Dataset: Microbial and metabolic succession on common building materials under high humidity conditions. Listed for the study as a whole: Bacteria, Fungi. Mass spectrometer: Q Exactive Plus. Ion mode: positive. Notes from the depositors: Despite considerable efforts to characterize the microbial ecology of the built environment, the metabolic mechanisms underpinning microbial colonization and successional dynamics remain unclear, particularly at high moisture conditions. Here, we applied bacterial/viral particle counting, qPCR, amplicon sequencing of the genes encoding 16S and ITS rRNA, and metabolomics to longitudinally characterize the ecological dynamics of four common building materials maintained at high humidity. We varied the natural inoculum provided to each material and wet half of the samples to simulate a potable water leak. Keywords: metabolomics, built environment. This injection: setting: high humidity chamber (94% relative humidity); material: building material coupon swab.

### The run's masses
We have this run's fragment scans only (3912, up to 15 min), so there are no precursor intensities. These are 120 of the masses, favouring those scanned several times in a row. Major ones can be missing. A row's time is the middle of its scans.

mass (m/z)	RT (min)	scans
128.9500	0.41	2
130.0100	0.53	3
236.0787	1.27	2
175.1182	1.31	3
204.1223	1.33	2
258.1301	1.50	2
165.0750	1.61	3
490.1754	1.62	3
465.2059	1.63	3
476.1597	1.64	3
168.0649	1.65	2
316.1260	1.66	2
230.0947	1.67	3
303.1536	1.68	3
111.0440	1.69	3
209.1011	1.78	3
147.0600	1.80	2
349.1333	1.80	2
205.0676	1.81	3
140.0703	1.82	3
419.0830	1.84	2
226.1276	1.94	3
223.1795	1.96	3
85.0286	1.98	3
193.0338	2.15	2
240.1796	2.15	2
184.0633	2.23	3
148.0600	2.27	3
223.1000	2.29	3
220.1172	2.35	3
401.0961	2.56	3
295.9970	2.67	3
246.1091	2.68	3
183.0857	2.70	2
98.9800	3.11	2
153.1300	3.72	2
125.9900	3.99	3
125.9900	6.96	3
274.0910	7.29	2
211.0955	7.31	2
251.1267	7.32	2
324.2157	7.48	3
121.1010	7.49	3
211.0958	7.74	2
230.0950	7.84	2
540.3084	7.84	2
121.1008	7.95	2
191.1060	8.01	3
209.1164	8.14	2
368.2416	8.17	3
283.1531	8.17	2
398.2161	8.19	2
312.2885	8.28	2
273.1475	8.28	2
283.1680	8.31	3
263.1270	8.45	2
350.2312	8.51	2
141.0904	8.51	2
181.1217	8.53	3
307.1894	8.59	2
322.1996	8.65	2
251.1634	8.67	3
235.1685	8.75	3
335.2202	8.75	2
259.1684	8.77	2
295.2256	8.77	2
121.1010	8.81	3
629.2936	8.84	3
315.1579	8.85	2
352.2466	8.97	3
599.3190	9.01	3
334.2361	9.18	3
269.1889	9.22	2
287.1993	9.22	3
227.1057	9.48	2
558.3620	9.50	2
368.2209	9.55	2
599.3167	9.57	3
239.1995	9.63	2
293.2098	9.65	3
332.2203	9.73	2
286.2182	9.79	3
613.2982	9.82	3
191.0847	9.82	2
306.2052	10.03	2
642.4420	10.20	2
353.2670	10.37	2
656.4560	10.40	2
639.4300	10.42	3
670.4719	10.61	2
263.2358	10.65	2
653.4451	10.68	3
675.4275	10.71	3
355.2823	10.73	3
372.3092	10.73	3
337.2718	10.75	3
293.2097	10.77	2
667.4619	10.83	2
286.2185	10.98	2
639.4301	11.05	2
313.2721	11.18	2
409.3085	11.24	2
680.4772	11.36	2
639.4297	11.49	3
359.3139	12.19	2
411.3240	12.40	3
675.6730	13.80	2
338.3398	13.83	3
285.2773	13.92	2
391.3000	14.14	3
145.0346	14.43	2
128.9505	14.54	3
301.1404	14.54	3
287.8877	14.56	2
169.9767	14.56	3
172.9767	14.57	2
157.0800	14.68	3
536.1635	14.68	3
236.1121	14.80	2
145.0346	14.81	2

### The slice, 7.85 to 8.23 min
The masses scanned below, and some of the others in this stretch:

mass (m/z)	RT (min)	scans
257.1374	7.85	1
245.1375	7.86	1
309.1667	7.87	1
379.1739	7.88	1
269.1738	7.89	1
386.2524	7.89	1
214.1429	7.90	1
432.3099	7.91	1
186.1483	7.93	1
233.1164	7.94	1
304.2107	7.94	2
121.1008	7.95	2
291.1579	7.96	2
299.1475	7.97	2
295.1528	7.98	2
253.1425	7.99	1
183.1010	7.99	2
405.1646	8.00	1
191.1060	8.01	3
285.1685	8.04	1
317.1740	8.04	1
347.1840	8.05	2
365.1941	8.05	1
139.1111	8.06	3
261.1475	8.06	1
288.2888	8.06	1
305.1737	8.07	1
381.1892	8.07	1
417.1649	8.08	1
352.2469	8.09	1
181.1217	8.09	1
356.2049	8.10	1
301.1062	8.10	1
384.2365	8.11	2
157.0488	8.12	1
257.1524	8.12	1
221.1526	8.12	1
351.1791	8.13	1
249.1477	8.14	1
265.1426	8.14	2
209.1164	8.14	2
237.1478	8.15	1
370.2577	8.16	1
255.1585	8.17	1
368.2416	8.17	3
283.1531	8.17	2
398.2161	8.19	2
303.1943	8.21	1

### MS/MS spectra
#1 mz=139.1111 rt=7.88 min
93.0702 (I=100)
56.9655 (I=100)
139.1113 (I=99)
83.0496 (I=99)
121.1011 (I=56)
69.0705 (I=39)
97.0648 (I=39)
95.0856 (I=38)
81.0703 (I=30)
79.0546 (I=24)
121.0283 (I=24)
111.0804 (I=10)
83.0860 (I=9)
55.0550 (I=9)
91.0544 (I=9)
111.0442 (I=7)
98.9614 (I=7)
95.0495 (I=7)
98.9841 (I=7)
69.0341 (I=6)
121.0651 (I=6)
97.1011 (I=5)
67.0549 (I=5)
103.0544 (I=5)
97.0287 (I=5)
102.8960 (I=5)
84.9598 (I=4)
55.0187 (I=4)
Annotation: Ion formula C9H15O+; adduct and structure open.
Assigned peaks: 55.0187 = C3H3O+ loss of C6H12; 55.0550 = C4H7+ loss of C5H8O; 67.0549 = C5H7+ loss of C4H8O; 69.0341 = C4H5O+ loss of C5H10; 69.0705 = C5H9+ loss of C4H6O; 79.0546 = C6H7+ loss of C3H8O; 81.0703 = C6H9+ loss of C3H6O; 83.0496 = C5H7O+ loss of C4H8; 83.0860 = C6H11+ loss of C3H4O; 91.0544 = C7H7+; 93.0702 = C7H9+ loss of C2H6O; 95.0495 = C6H7O+ loss of C3H8; 95.0856 = C7H11+ loss of C2H4O; 97.0648 = C6H9O+ loss of C3H6; 97.1011 = C7H13+ loss of C2H2O; 111.0804 = C7H11O+ loss of C2H4; 121.1011 = C9H13+ loss of H2O; 139.1113 = C9H15O+ precursor

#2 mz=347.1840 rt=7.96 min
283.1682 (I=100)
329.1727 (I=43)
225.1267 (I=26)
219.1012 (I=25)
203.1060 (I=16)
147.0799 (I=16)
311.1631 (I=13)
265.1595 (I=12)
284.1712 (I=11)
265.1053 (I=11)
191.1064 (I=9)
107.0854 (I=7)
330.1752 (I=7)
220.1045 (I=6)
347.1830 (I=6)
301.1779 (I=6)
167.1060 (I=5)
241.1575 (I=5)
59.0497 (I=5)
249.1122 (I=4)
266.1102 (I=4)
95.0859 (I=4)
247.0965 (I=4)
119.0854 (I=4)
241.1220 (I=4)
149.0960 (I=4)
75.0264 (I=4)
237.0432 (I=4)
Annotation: Ion formula C20H27O5+; adduct and structure open.
Assigned peaks: 59.0497 = C3H7O+; 95.0859 = C7H11+; 107.0854 = C8H11+; 147.0799 = C10H11O+; 167.1060 = C10H15O2+; 191.1064 = C12H15O2+; 203.1060 = C13H15O2+; 219.1012 = C13H15O3+; 225.1267 = C16H17O+; 241.1575 = C17H21O+; 247.0965 = C14H15O4+; 249.1122 = C14H17O4+ loss of C6H10O; 265.1595 = C19H21O+; 283.1682 = C19H23O2+ loss of CH2O2 + H2O; 311.1631 = C20H23O3+ loss of 2 H2O; 347.1830 = C20H27O5+ precursor
Possible structures for C20H26O5 [M+H]+ (probability): CC(CO)c1ccc2c(c1)C(=O)CC1C(C)(C(=O)O)CCC(O)C21C: 11%; CC(O)(CO)c1ccc2c(c1)C(=O)CC1C(C)(C(=O)O)CCCC21C: 4%; none of these: 85%

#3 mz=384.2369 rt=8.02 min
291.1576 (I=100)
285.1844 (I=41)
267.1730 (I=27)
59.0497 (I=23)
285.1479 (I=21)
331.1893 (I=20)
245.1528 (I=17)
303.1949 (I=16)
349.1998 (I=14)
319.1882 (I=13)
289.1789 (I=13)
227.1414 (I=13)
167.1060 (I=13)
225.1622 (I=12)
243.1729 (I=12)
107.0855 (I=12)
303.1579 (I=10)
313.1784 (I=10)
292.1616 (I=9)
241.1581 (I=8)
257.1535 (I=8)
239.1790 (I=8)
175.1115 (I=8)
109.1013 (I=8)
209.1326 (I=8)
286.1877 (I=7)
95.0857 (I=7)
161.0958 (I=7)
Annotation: C20H34NO6+; most likely C20H30O6 as [M+NH4]+. No structure assigned.
Assigned peaks: 59.0497 = C3H7O+; 95.0857 = C7H11+; 107.0855 = C8H11+; 109.1013 = C8H13+; 161.0958 = C11H13O+; 167.1060 = C10H15O2+; 175.1115 = C12H15O+; 209.1326 = C16H17+; 239.1790 = C18H23+; 241.1581 = C17H21O+; 257.1535 = C17H21O2+; 267.1730 = C19H23O+; 285.1479 = C18H21O3+; 285.1844 = C19H25O2+; 289.1789 = C18H25O3+; 291.1576 = C17H23O4+; 303.1579 = C18H23O4+; 303.1949 = C19H27O3+; 313.1784 = C20H25O3+; 331.1893 = C20H27O4+ loss of 2 H2O + NH3; 349.1998 = C20H29O5+ loss of H2O + NH3

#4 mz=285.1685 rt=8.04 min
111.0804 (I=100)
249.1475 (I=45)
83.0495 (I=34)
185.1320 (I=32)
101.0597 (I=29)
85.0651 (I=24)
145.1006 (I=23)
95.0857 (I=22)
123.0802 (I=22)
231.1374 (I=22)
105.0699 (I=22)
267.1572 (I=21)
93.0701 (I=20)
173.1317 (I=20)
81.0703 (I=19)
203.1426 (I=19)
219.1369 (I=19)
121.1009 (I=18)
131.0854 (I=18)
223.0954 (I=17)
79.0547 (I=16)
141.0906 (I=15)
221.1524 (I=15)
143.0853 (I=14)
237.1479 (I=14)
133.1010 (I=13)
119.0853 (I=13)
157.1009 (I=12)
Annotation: C15H25O5+; most likely C15H24O5 as [M+H]+. No structure assigned.
Assigned peaks: 79.0547 = C6H7+; 81.0703 = C6H9+; 83.0495 = C5H7O+; 85.0651 = C5H9O+; 93.0701 = C7H9+; 95.0857 = C7H11+; 101.0597 = C5H9O2+; 105.0699 = C8H9+; 111.0804 = C7H11O+; 119.0853 = C9H11+; 121.1009 = C9H13+; 123.0802 = C8H11O+; 131.0854 = C10H11+; 133.1010 = C10H13+; 141.0906 = C8H13O2+; 143.0853 = C11H11+; 145.1006 = C11H13+; 157.1009 = C12H13+; 173.1317 = C13H17+; 185.1320 = C14H17+; 203.1426 = C14H19O+; 219.1369 = C14H19O2+; 221.1524 = C14H21O2+ loss of CH2O2 + H2O; 223.0954 = C12H15O4+; 231.1374 = C15H19O2+ loss of 3 H2O; 237.1479 = C14H21O3+ loss of CH4O2; 249.1475 = C15H21O3+ loss of 2 H2O

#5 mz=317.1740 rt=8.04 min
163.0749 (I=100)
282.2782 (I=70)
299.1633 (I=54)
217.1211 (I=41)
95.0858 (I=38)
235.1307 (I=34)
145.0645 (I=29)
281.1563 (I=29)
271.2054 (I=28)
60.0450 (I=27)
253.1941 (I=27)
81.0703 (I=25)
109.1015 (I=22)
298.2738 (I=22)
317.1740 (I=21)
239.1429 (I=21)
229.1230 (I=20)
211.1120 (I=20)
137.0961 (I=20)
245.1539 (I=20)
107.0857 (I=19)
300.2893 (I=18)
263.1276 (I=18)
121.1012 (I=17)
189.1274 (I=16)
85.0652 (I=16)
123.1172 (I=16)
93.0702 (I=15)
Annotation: Ion formula C19H25O4+; adduct and structure open.
Assigned peaks: 81.0703 = C6H9+; 85.0652 = C5H9O+; 93.0702 = C7H9+; 95.0858 = C7H11+; 107.0857 = C8H11+; 109.1015 = C8H13+; 121.1012 = C9H13+; 123.1172 = C9H15+; 137.0961 = C9H13O+; 145.0645 = C10H9O+; 163.0749 = C10H11O2+; 189.1274 = C13H17O+; 211.1120 = C15H15O+; 217.1211 = C14H17O2+; 229.1230 = C15H17O2+ loss of C4H8O2; 239.1429 = C17H19O+ loss of C2H6O3; 245.1539 = C16H21O2+ loss of C3H4O2; 263.1276 = C15H19O4+ loss of C4H6; 299.1633 = C19H23O3+ loss of H2O; 317.1740 = C19H25O4+ precursor

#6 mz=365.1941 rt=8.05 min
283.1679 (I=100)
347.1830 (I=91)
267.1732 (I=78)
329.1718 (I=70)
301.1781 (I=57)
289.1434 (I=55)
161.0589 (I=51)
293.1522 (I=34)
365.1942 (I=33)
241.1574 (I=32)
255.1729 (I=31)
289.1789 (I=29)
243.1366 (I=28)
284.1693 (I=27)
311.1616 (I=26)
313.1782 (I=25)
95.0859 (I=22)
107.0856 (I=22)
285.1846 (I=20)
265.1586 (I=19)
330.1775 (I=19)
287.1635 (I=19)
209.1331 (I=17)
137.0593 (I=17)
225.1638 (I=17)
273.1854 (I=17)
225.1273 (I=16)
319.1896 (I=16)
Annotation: C20H29O6+; most likely C20H28O6 as [M+H]+. No structure assigned.
Assigned peaks: 95.0859 = C7H11+; 107.0856 = C8H11+; 137.0593 = C8H9O2+; 161.0589 = C10H9O2+; 225.1638 = C17H21+; 241.1574 = C17H21O+; 243.1366 = C16H19O2+; 265.1586 = C19H21O+; 267.1732 = C19H23O+; 273.1854 = C18H25O2+ loss of C2H4O4; 283.1679 = C19H23O2+; 285.1846 = C19H25O2+ loss of CH4O4; 287.1635 = C18H23O3+ loss of C2H6O3; 289.1434 = C17H21O4+ loss of C3H8O2; 289.1789 = C18H25O3+ loss of C2H4O3; 293.1522 = C20H21O2+; 319.1896 = C19H27O4+ loss of CH2O2; 365.1942 = C20H29O6+ precursor

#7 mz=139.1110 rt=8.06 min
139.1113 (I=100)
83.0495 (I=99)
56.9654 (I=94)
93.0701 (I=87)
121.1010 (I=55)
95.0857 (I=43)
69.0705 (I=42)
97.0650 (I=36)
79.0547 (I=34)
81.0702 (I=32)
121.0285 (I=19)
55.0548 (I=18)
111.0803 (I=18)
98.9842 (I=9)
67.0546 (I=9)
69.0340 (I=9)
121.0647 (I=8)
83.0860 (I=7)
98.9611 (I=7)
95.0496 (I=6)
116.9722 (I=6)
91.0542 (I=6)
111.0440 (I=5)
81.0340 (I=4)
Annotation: Ion formula C9H15O+; adduct and structure open.
Assigned peaks: 55.0548 = C4H7+ loss of C5H8O; 67.0546 = C5H7+ loss of C4H8O; 69.0340 = C4H5O+ loss of C5H10; 69.0705 = C5H9+ loss of C4H6O; 79.0547 = C6H7+ loss of C3H8O; 81.0340 = C5H5O+ loss of C4H10; 81.0702 = C6H9+ loss of C3H6O; 83.0495 = C5H7O+ loss of C4H8; 83.0860 = C6H11+ loss of C3H4O; 91.0542 = C7H7+; 93.0701 = C7H9+ loss of C2H6O; 95.0496 = C6H7O+ loss of C3H8; 95.0857 = C7H11+ loss of C2H4O; 97.0650 = C6H9O+ loss of C3H6; 111.0803 = C7H11O+ loss of C2H4; 121.1010 = C9H13+ loss of H2O; 139.1113 = C9H15O+ precursor

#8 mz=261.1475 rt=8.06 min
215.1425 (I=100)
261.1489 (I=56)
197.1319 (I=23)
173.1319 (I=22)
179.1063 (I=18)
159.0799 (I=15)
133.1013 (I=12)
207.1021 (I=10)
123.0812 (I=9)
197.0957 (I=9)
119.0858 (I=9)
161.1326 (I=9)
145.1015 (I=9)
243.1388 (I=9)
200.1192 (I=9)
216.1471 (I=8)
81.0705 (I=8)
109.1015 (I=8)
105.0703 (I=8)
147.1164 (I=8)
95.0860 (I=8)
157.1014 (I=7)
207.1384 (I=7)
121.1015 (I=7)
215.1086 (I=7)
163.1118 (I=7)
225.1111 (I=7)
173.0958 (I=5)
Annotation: Ion formula C16H21O3+; adduct and structure open.
Assigned peaks: 81.0705 = C6H9+; 95.0860 = C7H11+; 105.0703 = C8H9+; 109.1015 = C8H13+; 119.0858 = C9H11+; 121.1015 = C9H13+; 123.0812 = C8H11O+; 133.1013 = C10H13+; 145.1015 = C11H13+; 147.1164 = C11H15+; 157.1014 = C12H13+; 159.0799 = C11H11O+; 161.1326 = C12H17+; 163.1118 = C11H15O+ loss of C5H6O2; 173.0958 = C12H13O+ loss of C4H8O2; 173.1319 = C13H17+ loss of C3H4O3; 179.1063 = C11H15O2+ loss of C5H6O; 197.0957 = C14H13O+; 197.1319 = C15H17+ loss of CH2O2 + H2O; 207.1021 = C12H15O3+ loss of C4H6; 207.1384 = C13H19O2+ loss of C3H2O; 215.1425 = C15H19O+ loss of CH2O2; 243.1388 = C16H19O2+ loss of H2O; 261.1489 = C16H21O3+ precursor

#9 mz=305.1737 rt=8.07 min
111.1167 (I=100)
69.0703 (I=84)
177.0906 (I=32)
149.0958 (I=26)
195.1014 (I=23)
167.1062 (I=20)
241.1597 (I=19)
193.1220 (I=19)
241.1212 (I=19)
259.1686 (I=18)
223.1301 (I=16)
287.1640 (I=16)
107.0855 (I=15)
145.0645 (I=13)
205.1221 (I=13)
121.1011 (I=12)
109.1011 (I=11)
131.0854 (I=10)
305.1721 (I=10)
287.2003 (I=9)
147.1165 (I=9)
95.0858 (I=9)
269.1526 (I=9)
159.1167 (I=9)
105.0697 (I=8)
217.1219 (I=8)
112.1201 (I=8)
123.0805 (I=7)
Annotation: Ion formula C18H25O4+; adduct and structure open.
Assigned peaks: 69.0703 = C5H9+; 95.0858 = C7H11+; 105.0697 = C8H9+; 107.0855 = C8H11+; 109.1011 = C8H13+; 111.1167 = C8H15+; 121.1011 = C9H13+; 123.0805 = C8H11O+; 131.0854 = C10H11+; 145.0645 = C10H9O+; 147.1165 = C11H15+; 149.0958 = C10H13O+; 159.1167 = C12H15+; 167.1062 = C10H15O2+; 177.0906 = C11H13O2+; 193.1220 = C12H17O2+; 195.1014 = C11H15O3+; 205.1221 = C13H17O2+; 217.1219 = C14H17O2+ loss of C4H8O2; 241.1212 = C16H17O2+; 259.1686 = C17H23O2+ loss of CH2O2; 269.1526 = C18H21O2+ loss of 2 H2O; 287.1640 = C18H23O3+ loss of H2O; 305.1721 = C18H25O4+ precursor

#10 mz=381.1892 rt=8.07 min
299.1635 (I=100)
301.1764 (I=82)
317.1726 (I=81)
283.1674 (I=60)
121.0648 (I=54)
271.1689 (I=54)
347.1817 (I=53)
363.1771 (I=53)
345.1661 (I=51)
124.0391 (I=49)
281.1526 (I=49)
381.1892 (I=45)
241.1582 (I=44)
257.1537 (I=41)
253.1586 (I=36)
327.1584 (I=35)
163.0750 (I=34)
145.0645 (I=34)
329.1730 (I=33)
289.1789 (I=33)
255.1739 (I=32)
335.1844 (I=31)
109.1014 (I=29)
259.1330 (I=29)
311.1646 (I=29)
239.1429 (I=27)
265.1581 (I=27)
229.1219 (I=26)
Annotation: C20H29O7+; most likely C20H28O7 as [M+H]+. No structure assigned.
Assigned peaks: 109.1014 = C8H13+; 121.0648 = C8H9O+; 145.0645 = C10H9O+; 163.0750 = C10H11O2+; 229.1219 = C15H17O2+; 239.1429 = C17H19O+; 241.1582 = C17H21O+; 253.1586 = C18H21O+; 255.1739 = C18H23O+; 257.1537 = C17H21O2+; 259.1330 = C16H19O3+; 265.1581 = C19H21O+; 271.1689 = C18H23O2+; 281.1526 = C19H21O2+; 289.1789 = C18H25O3+ loss of C2H4O4; 299.1635 = C19H23O3+; 327.1584 = C20H23O4+ loss of 3 H2O; 335.1844 = C19H27O5+ loss of CH2O2; 381.1892 = C20H29O7+ precursor

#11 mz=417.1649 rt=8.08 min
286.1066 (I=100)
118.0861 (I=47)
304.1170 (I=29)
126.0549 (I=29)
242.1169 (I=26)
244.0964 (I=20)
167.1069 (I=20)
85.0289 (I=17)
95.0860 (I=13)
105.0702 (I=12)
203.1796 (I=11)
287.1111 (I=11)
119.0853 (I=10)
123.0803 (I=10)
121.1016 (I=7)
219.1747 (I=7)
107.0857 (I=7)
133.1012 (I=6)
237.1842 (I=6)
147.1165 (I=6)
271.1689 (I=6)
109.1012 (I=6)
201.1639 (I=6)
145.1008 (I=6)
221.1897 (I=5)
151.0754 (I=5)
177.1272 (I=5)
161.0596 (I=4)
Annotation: By mass alone: 167.1069 C10H15O2+, 147.1165 C11H15+, 145.1008 C11H13+, 133.1012 C10H13+, 126.0549 C6H8NO2+, 123.0803 C8H11O+, 121.1016 C9H13+, 119.0853 C9H11+, 118.0861 C5H12NO2+, 109.1012 C8H13+, 107.0857 C8H11+, 105.0702 C8H9+, 95.0860 C7H11+, 85.0289 C4H5O2+. Ranked ion formulas (unconfirmed): C21H25N2O7+ 0.21. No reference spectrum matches.

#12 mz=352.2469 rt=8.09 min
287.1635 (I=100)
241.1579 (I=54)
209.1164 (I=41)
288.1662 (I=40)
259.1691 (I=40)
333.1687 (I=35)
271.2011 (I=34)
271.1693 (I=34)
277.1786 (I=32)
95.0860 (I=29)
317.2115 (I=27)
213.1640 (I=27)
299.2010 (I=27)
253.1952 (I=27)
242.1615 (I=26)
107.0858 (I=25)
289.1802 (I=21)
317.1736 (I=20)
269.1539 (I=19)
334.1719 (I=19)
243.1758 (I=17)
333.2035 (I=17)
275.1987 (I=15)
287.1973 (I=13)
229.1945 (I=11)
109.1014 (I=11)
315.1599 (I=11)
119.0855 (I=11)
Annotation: Ion formula C20H34NO4+; adduct and structure open.
Assigned peaks: 95.0860 = C7H11+; 107.0858 = C8H11+; 109.1014 = C8H13+; 119.0855 = C9H11+; 209.1164 = C12H17O3+; 229.1945 = C17H25+; 241.1579 = C17H21O+; 253.1952 = C19H25+; 259.1691 = C17H23O2+; 271.1693 = C18H23O2+; 277.1786 = C17H25O3+ loss of C3H9NO; 289.1802 = C18H25O3+; 299.2010 = C20H27O2+ loss of 2 H2O + NH3; 317.2115 = C20H29O3+ loss of H2O + NH3

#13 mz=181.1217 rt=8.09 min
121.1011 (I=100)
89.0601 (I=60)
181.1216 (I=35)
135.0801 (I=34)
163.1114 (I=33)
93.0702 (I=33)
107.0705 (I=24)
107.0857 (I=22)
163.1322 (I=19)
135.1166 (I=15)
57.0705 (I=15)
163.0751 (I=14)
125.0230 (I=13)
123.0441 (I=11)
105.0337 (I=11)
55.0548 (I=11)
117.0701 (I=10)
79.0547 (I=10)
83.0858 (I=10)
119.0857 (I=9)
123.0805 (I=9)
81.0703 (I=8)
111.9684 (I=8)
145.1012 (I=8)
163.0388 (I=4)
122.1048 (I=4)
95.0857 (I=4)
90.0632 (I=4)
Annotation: Ion formula C11H17O2+; adduct and structure open.
Assigned peaks: 55.0548 = C4H7+; 57.0705 = C4H9+; 79.0547 = C6H7+; 81.0703 = C6H9+; 83.0858 = C6H11+ loss of C5H6O2; 93.0702 = C7H9+ loss of C4H8O2; 95.0857 = C7H11+ loss of C4H6O2; 107.0857 = C8H11+ loss of C3H6O2; 117.0701 = C9H9+; 119.0857 = C9H11+ loss of C2H6O2; 121.1011 = C9H13+ loss of C2H4O2; 123.0441 = C7H7O2+ loss of C4H10; 123.0805 = C8H11O+ loss of C3H6O; 135.0801 = C9H11O+ loss of C2H6O; 135.1166 = C10H15+ loss of CH2O2; 145.1012 = C11H13+ loss of 2 H2O; 163.1114 = C11H15O+ loss of H2O; 181.1216 = C11H17O2+ precursor

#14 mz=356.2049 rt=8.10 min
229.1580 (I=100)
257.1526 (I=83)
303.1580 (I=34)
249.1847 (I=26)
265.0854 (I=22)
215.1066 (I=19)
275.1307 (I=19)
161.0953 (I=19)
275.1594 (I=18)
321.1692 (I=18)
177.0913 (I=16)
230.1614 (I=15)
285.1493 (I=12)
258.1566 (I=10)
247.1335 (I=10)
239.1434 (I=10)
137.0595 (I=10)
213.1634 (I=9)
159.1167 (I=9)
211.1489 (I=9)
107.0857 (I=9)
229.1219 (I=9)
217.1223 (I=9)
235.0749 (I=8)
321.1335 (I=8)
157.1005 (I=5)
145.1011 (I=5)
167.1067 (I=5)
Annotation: Reads as calcium adduct ion (CaC12H34N3O6+).

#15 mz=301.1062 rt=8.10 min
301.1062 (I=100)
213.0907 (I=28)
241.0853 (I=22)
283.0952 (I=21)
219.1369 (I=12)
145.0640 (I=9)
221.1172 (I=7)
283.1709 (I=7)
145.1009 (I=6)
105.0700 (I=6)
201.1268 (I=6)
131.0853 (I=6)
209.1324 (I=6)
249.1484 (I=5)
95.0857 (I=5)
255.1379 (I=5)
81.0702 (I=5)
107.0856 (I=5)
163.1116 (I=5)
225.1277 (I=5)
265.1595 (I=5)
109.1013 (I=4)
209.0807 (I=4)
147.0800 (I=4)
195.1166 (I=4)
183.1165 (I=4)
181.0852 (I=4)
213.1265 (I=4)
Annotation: Ion formula probably C17H17O5+.
Assigned peaks: 81.0702 = C6H9+; 95.0857 = C7H11+; 105.0700 = C8H9+; 107.0856 = C8H11+; 131.0853 = C10H11+; 145.0640 = C10H9O+; 145.1009 = C11H13+; 147.0800 = C10H11O+; 181.0852 = C10H13O3+; 183.1165 = C14H15+; 195.1166 = C15H15+; 201.1268 = C14H17O+ loss of C3O4; 209.0807 = C11H13O4+ loss of C6H4O; 213.0907 = C14H13O2+ loss of C3H4O3; 213.1265 = C15H17O+ loss of C2O4; 241.0853 = C15H13O3+ loss of C2H4O2; 283.0952 = C17H15O4+ loss of H2O; 301.1062 = C17H17O5+ precursor

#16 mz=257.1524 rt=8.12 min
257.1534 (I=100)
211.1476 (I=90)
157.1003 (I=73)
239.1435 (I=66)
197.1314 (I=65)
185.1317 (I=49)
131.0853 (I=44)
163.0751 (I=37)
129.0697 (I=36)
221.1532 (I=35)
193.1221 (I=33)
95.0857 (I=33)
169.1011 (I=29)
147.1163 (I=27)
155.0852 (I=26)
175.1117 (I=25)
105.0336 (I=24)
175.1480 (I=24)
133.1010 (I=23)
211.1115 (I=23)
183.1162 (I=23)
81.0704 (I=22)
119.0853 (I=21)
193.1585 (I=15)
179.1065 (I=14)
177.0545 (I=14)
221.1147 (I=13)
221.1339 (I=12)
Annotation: Ion formula C17H21O2+; adduct and structure open.
Assigned peaks: 81.0704 = C6H9+; 95.0857 = C7H11+; 105.0336 = C7H5O+; 119.0853 = C9H11+; 129.0697 = C10H9+; 131.0853 = C10H11+; 133.1010 = C10H13+; 147.1163 = C11H15+; 155.0852 = C12H11+; 157.1003 = C12H13+; 163.0751 = C10H11O2+ loss of C7H10; 169.1011 = C13H13+ loss of C4H8O2; 175.1117 = C12H15O+ loss of C5H6O; 175.1480 = C13H19+ loss of C4H2O2; 179.1065 = C11H15O2+ loss of C6H6; 183.1162 = C14H15+ loss of C3H6O2; 185.1317 = C14H17+ loss of C3H4O2; 193.1221 = C12H17O2+ loss of C5H4; 197.1314 = C15H17+ loss of C2H4O2; 211.1115 = C15H15O+ loss of C2H6O; 211.1476 = C16H19+ loss of CH2O2; 239.1435 = C17H19O+ loss of H2O; 257.1534 = C17H21O2+ precursor

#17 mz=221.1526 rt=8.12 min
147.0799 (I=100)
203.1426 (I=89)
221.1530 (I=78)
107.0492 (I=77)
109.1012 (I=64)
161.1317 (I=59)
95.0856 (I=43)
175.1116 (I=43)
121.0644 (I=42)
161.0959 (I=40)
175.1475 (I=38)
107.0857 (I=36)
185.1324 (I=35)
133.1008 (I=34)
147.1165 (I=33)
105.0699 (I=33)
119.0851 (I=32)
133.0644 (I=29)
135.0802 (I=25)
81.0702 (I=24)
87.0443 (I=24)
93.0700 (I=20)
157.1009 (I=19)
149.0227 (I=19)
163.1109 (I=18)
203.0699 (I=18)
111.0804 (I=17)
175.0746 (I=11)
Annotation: Ion formula C14H21O2+; adduct and structure open.
Assigned peaks: 81.0702 = C6H9+; 87.0443 = C4H7O2+; 93.0700 = C7H9+; 95.0856 = C7H11+; 105.0699 = C8H9+; 107.0492 = C7H7O+; 107.0857 = C8H11+; 109.1012 = C8H13+; 111.0804 = C7H11O+; 119.0851 = C9H11+; 121.0644 = C8H9O+; 133.0644 = C9H9O+ loss of C5H12O; 133.1008 = C10H13+ loss of C4H8O2; 135.0802 = C9H11O+ loss of C5H10O; 147.0799 = C10H11O+ loss of C4H10O; 147.1165 = C11H15+ loss of C3H6O2; 157.1009 = C12H13+; 161.0959 = C11H13O+ loss of C3H8O; 161.1317 = C12H17+ loss of C2H4O2; 163.1109 = C11H15O+ loss of C3H6O; 175.1116 = C12H15O+ loss of C2H6O; 175.1475 = C13H19+ loss of CH2O2; 185.1324 = C14H17+ loss of 2 H2O; 203.1426 = C14H19O+ loss of H2O; 221.1530 = C14H21O2+ precursor

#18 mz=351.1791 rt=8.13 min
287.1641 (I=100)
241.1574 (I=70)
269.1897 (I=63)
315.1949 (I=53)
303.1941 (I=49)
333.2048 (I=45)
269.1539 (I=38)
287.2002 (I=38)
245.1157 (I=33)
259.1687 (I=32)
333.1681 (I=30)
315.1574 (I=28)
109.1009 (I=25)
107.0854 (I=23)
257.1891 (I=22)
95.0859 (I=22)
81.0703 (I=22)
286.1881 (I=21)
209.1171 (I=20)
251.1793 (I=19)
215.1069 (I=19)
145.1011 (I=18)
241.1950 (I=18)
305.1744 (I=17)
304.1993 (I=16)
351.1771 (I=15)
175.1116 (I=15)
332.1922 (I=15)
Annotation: C19H27O6+; most likely C19H26O6 as [M+H]+. No structure assigned.
Assigned peaks: 81.0703 = C6H9+; 95.0859 = C7H11+; 107.0854 = C8H11+; 109.1009 = C8H13+; 145.1011 = C11H13+; 175.1116 = C12H15O+; 209.1171 = C12H17O3+; 215.1069 = C14H15O2+; 241.1574 = C17H21O+; 259.1687 = C17H23O2+ loss of C2H4O4; 269.1539 = C18H21O2+; 287.1641 = C18H23O3+ loss of CH2O2 + H2O; 305.1744 = C18H25O4+ loss of CH2O2; 315.1574 = C19H23O4+ loss of 2 H2O; 333.1681 = C19H25O5+ loss of H2O; 351.1771 = C19H27O6+ precursor
Possible structures for C19H26O6 [M+H]+ (probability): gibberellin A2, CC1(O)CC23CC1CCC2C12CCC(O)C(C)(C(=O)O1)C2C3C(=O)O: 32%; CC12CCCC3(OC1=O)C2C(C(=O)O)C12CC(CCC13)C(O)(CO)C2: 13%; CC1CC23CC1(O)CCC2C12CCC(O)C(C)(C(=O)O1)C2C3C(=O)O: 5%; none of these: 50%

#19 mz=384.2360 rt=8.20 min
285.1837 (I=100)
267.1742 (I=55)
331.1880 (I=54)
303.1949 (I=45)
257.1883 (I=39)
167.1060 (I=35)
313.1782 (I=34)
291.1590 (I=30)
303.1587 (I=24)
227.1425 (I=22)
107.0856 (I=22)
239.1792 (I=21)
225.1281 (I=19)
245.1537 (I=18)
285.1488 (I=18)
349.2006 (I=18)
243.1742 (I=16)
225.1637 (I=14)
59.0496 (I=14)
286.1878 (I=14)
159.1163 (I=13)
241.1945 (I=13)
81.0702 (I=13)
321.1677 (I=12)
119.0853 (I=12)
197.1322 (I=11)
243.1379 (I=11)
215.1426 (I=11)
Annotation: C20H34NO6+; most likely C20H30O6 as [M+NH4]+. No structure assigned.
Assigned peaks: 59.0496 = C3H7O+; 81.0702 = C6H9+; 107.0856 = C8H11+; 119.0853 = C9H11+; 159.1163 = C12H15+; 167.1060 = C10H15O2+; 197.1322 = C15H17+; 225.1637 = C17H21+; 239.1792 = C18H23+; 241.1945 = C18H25+; 243.1742 = C17H23O+; 267.1742 = C19H23O+; 285.1488 = C18H21O3+; 285.1837 = C19H25O2+; 291.1590 = C17H23O4+; 303.1587 = C18H23O4+; 303.1949 = C19H27O3+; 313.1782 = C20H25O3+; 349.2006 = C20H29O5+ loss of H2O + NH3

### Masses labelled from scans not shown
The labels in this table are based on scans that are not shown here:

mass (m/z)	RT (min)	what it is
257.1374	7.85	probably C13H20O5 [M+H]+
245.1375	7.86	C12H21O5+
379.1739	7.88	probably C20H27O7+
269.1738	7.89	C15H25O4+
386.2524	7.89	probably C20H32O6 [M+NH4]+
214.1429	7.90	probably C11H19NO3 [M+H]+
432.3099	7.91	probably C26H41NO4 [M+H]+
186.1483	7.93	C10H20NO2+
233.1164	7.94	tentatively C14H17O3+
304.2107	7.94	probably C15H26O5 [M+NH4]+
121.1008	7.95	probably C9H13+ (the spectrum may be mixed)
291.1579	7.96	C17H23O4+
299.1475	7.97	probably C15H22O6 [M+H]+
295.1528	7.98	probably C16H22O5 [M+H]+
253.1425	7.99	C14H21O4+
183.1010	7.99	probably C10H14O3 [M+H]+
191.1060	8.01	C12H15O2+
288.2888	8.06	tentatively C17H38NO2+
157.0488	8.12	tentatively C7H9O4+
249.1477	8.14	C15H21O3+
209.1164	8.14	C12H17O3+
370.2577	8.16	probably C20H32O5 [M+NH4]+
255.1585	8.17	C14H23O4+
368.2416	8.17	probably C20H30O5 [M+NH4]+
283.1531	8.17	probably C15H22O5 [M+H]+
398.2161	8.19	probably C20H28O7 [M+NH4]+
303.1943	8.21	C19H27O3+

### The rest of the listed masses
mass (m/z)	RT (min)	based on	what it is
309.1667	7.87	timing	probably [M+Na]+ of the molecule that gives 304.2107 (C15H26O5)
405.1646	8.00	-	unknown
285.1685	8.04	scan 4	probably C15H24O5 [M+H]+
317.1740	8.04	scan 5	C19H25O4+
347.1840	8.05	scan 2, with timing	probably [M+H-H2O]+ of the molecule that gives 365.1941 (C20H28O6)
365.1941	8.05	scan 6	probably C20H28O6 [M+H]+
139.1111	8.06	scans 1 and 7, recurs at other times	C9H15O+ (perhaps background, or a peak's tail)
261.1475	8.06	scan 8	C16H21O3+
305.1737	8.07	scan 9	C18H25O4+
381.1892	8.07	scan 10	probably C20H28O7 [M+H]+
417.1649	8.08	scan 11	unknown
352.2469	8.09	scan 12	C20H34NO4+
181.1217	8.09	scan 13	C11H17O2+
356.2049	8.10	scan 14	probably a calcium adduct ion
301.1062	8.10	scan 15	tentatively C17H17O5+
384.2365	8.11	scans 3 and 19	probably C20H30O6 [M+NH4]+
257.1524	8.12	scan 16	C17H21O2+
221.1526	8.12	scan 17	C14H21O2+
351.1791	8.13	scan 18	probably C19H26O6 [M+H]+
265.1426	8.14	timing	probably [M+H-H2O]+ of the molecule that gives 283.1531 (C15H22O5)
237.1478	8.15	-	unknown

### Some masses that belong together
- At 7.94 min, 2 masses probably come from one molecule, C15H26O5: 304.2107 [M+NH4]+ and 309.1667 [M+Na]+.
- At 8.05 min, 2 masses probably come from one molecule, C20H28O6: 365.1941 [M+H]+ and 347.1840 [M+H-H2O]+.
- At 8.17 min, 2 masses probably come from one molecule, C15H22O5: 283.1531 [M+H]+ and 265.1426 [M+H-H2O]+.